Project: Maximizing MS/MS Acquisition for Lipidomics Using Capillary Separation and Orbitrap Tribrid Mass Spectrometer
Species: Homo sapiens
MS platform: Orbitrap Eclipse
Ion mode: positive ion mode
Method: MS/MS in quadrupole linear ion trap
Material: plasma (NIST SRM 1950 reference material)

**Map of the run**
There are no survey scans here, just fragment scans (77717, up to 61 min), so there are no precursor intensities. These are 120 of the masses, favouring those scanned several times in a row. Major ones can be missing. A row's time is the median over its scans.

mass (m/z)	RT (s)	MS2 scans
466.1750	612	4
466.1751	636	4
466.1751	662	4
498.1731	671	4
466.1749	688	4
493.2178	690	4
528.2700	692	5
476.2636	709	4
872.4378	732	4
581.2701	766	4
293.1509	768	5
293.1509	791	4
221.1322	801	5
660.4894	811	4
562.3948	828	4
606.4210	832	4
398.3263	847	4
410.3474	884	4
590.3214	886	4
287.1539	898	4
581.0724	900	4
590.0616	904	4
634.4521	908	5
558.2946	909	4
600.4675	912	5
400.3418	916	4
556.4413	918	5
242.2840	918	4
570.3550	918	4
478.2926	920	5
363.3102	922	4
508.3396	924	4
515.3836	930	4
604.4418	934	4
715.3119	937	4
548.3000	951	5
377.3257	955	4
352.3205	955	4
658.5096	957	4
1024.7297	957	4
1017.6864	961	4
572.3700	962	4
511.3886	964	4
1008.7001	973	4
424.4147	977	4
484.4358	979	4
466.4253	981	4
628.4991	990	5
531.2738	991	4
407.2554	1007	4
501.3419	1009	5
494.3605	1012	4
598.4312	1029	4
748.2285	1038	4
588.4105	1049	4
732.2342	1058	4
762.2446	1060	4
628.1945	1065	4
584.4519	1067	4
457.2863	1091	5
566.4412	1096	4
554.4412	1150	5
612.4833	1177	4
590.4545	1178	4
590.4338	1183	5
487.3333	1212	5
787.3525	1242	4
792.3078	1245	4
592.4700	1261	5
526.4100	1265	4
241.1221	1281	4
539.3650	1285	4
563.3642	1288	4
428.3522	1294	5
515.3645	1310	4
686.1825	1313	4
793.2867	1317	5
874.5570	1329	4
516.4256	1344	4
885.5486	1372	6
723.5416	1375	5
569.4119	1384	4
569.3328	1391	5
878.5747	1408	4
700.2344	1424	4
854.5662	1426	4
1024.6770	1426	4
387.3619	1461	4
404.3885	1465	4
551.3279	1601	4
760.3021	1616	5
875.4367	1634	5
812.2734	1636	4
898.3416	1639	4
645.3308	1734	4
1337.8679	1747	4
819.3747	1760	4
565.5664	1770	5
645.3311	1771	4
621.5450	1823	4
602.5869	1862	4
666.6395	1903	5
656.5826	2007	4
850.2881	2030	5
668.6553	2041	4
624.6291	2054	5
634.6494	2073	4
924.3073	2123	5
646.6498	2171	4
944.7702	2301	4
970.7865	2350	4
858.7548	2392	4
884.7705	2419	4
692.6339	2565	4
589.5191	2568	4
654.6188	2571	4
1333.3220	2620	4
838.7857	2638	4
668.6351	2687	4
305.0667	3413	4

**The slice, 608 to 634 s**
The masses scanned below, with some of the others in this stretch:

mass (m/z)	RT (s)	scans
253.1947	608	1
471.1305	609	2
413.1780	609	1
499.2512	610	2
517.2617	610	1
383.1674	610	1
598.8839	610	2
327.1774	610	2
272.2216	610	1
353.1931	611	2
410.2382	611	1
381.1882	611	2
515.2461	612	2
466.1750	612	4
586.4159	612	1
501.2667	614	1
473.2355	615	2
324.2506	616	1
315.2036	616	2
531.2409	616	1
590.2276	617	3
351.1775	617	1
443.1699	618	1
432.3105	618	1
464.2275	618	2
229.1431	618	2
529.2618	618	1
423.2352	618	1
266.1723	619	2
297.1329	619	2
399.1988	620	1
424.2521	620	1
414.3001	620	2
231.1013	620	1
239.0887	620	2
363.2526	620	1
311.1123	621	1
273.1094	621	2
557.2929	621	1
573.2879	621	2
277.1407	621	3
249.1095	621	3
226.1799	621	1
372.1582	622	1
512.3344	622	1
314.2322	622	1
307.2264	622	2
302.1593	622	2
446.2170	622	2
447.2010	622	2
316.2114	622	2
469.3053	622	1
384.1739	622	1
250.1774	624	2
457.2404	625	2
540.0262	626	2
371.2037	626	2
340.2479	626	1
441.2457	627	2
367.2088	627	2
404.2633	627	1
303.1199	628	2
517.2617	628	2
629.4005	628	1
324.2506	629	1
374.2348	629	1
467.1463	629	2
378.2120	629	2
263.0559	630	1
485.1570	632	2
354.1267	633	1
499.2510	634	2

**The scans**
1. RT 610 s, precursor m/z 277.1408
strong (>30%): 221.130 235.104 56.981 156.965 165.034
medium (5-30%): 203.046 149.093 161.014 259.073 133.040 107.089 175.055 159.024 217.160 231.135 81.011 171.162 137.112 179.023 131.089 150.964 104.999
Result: The ion is C14H22NaO4+. Another ion of the same compound would help confirm this. Much of the strong signal is not assigned to this ion.

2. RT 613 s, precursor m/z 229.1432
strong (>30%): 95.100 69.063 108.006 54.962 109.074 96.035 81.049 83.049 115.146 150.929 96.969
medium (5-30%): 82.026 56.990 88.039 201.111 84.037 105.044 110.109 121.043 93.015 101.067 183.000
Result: Losses from the precursor: C2H4 to 201.111. No confident formula. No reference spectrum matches.

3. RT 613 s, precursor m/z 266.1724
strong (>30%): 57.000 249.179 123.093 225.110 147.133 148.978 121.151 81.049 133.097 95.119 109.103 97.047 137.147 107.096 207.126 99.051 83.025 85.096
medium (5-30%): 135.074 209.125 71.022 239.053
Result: No confident formula. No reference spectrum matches.

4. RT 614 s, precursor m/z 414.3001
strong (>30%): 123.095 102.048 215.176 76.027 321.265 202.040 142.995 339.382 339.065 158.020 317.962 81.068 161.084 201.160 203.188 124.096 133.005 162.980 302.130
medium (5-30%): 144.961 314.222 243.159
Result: Tentative composition C26H40NO3+. Much of the strong signal is not assigned to this ion.

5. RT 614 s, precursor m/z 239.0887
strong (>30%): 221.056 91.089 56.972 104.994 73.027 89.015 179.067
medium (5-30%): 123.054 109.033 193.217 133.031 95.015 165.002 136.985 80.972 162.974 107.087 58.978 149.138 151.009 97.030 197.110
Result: Losses from the precursor: C2H4O2 to 179.067. No confident formula. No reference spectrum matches.

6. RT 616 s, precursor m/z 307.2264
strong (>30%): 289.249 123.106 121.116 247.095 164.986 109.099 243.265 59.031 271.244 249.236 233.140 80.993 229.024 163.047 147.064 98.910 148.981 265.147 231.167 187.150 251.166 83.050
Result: No confident formula. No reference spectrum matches.

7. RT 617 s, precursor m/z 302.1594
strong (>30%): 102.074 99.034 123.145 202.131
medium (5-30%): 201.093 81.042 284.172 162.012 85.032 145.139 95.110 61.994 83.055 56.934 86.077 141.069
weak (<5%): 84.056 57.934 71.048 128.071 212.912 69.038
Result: Tentative composition C14H24NO6+. This scan alone may not settle the call. Much of the strong signal is not assigned to this ion.

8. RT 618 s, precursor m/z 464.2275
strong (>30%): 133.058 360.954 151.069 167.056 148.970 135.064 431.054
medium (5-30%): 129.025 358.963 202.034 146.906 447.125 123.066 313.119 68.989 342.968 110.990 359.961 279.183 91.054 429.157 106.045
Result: The ion is C24H34NO8+. This scan alone may not settle the call. Much of the strong signal is not assigned to this ion.

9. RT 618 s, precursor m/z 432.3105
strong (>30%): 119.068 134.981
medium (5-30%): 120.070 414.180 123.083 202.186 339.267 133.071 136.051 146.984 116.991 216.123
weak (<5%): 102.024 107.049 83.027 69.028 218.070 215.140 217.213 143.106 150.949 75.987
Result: Tentative composition C26H42NO4+. Much of the strong signal is not assigned to this ion.

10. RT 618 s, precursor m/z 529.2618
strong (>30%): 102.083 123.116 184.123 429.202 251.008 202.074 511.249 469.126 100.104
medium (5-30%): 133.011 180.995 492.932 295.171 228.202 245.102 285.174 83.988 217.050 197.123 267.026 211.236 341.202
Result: Losses from the precursor: H2O to 511.249. No confident formula. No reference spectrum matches.

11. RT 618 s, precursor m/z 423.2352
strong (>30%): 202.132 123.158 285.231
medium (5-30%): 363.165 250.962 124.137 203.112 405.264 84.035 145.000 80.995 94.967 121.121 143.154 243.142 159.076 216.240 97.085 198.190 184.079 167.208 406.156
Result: No confident formula. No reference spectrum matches.

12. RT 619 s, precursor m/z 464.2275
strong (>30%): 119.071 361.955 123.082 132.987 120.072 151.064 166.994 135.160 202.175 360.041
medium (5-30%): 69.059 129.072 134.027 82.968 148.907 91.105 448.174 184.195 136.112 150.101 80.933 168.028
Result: The ion is C24H34NO8+. This scan alone may not settle the call. Much of the strong signal is not assigned to this ion.

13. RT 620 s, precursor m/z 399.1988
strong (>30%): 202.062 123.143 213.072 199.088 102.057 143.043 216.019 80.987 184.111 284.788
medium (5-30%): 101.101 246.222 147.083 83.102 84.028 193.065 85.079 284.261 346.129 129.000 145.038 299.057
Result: Tentative composition C18H32NaO8+. Much of the strong signal is not assigned to this ion.

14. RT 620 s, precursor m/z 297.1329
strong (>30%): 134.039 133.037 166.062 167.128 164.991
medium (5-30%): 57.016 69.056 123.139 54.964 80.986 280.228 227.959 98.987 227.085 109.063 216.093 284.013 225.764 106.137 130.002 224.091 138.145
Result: No confident formula. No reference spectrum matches.

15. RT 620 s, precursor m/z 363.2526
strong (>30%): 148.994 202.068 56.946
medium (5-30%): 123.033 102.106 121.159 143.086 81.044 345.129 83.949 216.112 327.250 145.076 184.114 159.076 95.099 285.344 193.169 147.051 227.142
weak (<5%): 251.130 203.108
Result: The ion is C22H35O4+. This scan alone may not settle the call. Much of the strong signal is not assigned to this ion.

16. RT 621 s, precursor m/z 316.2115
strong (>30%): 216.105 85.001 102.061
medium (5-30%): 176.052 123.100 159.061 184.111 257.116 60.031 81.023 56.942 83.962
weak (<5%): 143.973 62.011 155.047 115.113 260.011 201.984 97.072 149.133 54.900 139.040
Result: The ion is C16H30NO5+. This scan alone may not settle the call. Much of the strong signal is not assigned to this ion.

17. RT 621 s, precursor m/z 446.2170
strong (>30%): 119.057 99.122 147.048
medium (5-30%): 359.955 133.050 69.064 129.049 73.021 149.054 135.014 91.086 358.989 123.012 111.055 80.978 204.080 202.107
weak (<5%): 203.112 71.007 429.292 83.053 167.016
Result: Tentative composition C24H32NO7+. This scan alone may not settle the call. Much of the strong signal is not assigned to this ion.

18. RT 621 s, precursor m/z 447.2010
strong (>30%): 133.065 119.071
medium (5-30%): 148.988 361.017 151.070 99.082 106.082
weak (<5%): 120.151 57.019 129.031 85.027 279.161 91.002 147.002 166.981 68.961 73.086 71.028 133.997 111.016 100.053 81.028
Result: Tentative composition C24H31O8+. Estimated probability 0.57.
Annotated peaks:
133.065: C9H9O+

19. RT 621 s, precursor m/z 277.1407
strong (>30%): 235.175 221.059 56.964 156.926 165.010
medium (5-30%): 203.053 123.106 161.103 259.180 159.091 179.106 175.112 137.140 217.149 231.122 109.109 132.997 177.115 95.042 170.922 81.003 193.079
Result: No confident formula. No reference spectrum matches.

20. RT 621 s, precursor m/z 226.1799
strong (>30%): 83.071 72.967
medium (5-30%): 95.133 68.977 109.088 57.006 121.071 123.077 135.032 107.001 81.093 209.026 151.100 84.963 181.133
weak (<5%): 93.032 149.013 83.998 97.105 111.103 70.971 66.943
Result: Tentative composition C13H24NO2+. This scan alone may not settle the call. Much of the strong signal is not assigned to this ion.

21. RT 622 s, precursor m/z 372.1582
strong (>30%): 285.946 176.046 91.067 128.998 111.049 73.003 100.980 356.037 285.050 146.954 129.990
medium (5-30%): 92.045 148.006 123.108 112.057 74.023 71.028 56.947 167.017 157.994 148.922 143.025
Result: Tentative composition C19H23ClN5O+. This scan alone may not settle the call. Much of the strong signal is not assigned to this ion.

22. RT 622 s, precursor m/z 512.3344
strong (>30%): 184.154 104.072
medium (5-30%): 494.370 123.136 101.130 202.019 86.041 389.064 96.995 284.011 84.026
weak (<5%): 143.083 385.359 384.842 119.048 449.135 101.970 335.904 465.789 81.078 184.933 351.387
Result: Tentative composition C24H51NO8P+. This scan alone may not settle the call.

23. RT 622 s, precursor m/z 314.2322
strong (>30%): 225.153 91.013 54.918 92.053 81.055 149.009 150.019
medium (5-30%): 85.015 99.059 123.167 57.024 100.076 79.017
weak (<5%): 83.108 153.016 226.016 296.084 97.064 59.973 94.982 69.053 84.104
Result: No confident formula. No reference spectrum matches.

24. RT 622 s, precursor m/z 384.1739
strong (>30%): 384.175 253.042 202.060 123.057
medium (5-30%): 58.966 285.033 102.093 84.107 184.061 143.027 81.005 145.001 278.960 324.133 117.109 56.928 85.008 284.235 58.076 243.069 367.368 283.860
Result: Tentative composition C21H26N3O2S+.

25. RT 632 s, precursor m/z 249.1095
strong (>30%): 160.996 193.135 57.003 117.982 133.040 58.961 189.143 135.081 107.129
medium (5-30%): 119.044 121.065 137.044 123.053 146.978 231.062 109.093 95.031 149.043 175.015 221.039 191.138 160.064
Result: Tentative composition C12H18NaO4+. Another ion of the same compound would help confirm this. Much of the strong signal is not assigned to this ion.

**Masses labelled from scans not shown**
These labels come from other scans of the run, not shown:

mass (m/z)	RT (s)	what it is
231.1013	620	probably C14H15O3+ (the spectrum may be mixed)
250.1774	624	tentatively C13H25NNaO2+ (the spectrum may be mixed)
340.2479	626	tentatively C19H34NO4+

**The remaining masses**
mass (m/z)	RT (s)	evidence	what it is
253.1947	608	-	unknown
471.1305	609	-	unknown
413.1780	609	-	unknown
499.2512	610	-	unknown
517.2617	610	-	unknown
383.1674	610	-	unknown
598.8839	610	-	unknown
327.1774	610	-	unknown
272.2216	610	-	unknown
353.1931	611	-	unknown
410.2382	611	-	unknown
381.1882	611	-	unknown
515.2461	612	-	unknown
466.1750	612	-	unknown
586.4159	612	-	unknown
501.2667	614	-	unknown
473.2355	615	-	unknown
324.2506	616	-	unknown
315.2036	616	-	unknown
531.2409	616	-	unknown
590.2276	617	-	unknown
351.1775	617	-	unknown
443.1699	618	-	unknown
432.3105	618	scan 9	tentatively C26H42NO4+ (the spectrum may be mixed)
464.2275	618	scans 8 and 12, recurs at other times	probably C24H34NO8+ (the spectrum may be mixed) (perhaps background, or a peak's tail)
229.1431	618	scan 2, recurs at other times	unknown (perhaps background, or a peak's tail)
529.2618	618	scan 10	unknown
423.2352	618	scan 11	unknown
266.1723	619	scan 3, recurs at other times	unknown (perhaps background, or a peak's tail)
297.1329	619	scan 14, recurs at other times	unknown (perhaps background, or a peak's tail)
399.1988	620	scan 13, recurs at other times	tentatively C18H32NaO8+ (the spectrum may be mixed) (perhaps background, or a peak's tail)
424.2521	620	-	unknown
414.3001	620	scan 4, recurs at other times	tentatively C26H40NO3+ (the spectrum may be mixed) (perhaps background, or a peak's tail)
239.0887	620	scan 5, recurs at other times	unknown (perhaps background, or a peak's tail)
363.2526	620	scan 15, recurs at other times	probably C22H35O4+ (the spectrum may be mixed) (perhaps background, or a peak's tail)
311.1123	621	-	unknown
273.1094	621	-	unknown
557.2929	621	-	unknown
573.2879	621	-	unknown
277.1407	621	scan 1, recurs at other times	probably C14H22NaO4+ (the spectrum may be mixed) (perhaps background, or a peak's tail)
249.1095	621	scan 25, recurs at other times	tentatively C12H18NaO4+ (the spectrum may be mixed) (perhaps background, or a peak's tail)
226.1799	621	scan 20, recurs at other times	tentatively C13H24NO2+ (the spectrum may be mixed) (perhaps background, or a peak's tail)
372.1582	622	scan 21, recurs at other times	tentatively C19H23ClN5O+ (the spectrum may be mixed) (perhaps background, or a peak's tail)
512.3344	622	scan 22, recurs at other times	tentatively C24H51NO8P+ (perhaps background, or a peak's tail)
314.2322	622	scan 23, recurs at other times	unknown (perhaps background, or a peak's tail)
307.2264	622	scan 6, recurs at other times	unknown (perhaps background, or a peak's tail)
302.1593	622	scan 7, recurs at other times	tentatively C14H24NO6+ (the spectrum may be mixed) (perhaps background, or a peak's tail)
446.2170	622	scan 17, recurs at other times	tentatively C24H32NO7+ (the spectrum may be mixed) (perhaps background, or a peak's tail)
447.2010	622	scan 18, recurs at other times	tentatively C24H31O8+ (perhaps background, or a peak's tail)
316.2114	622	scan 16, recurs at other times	probably C16H30NO5+ (the spectrum may be mixed) (perhaps background, or a peak's tail)
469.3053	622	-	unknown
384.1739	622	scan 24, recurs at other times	tentatively C21H26N3O2S+ (perhaps background, or a peak's tail)
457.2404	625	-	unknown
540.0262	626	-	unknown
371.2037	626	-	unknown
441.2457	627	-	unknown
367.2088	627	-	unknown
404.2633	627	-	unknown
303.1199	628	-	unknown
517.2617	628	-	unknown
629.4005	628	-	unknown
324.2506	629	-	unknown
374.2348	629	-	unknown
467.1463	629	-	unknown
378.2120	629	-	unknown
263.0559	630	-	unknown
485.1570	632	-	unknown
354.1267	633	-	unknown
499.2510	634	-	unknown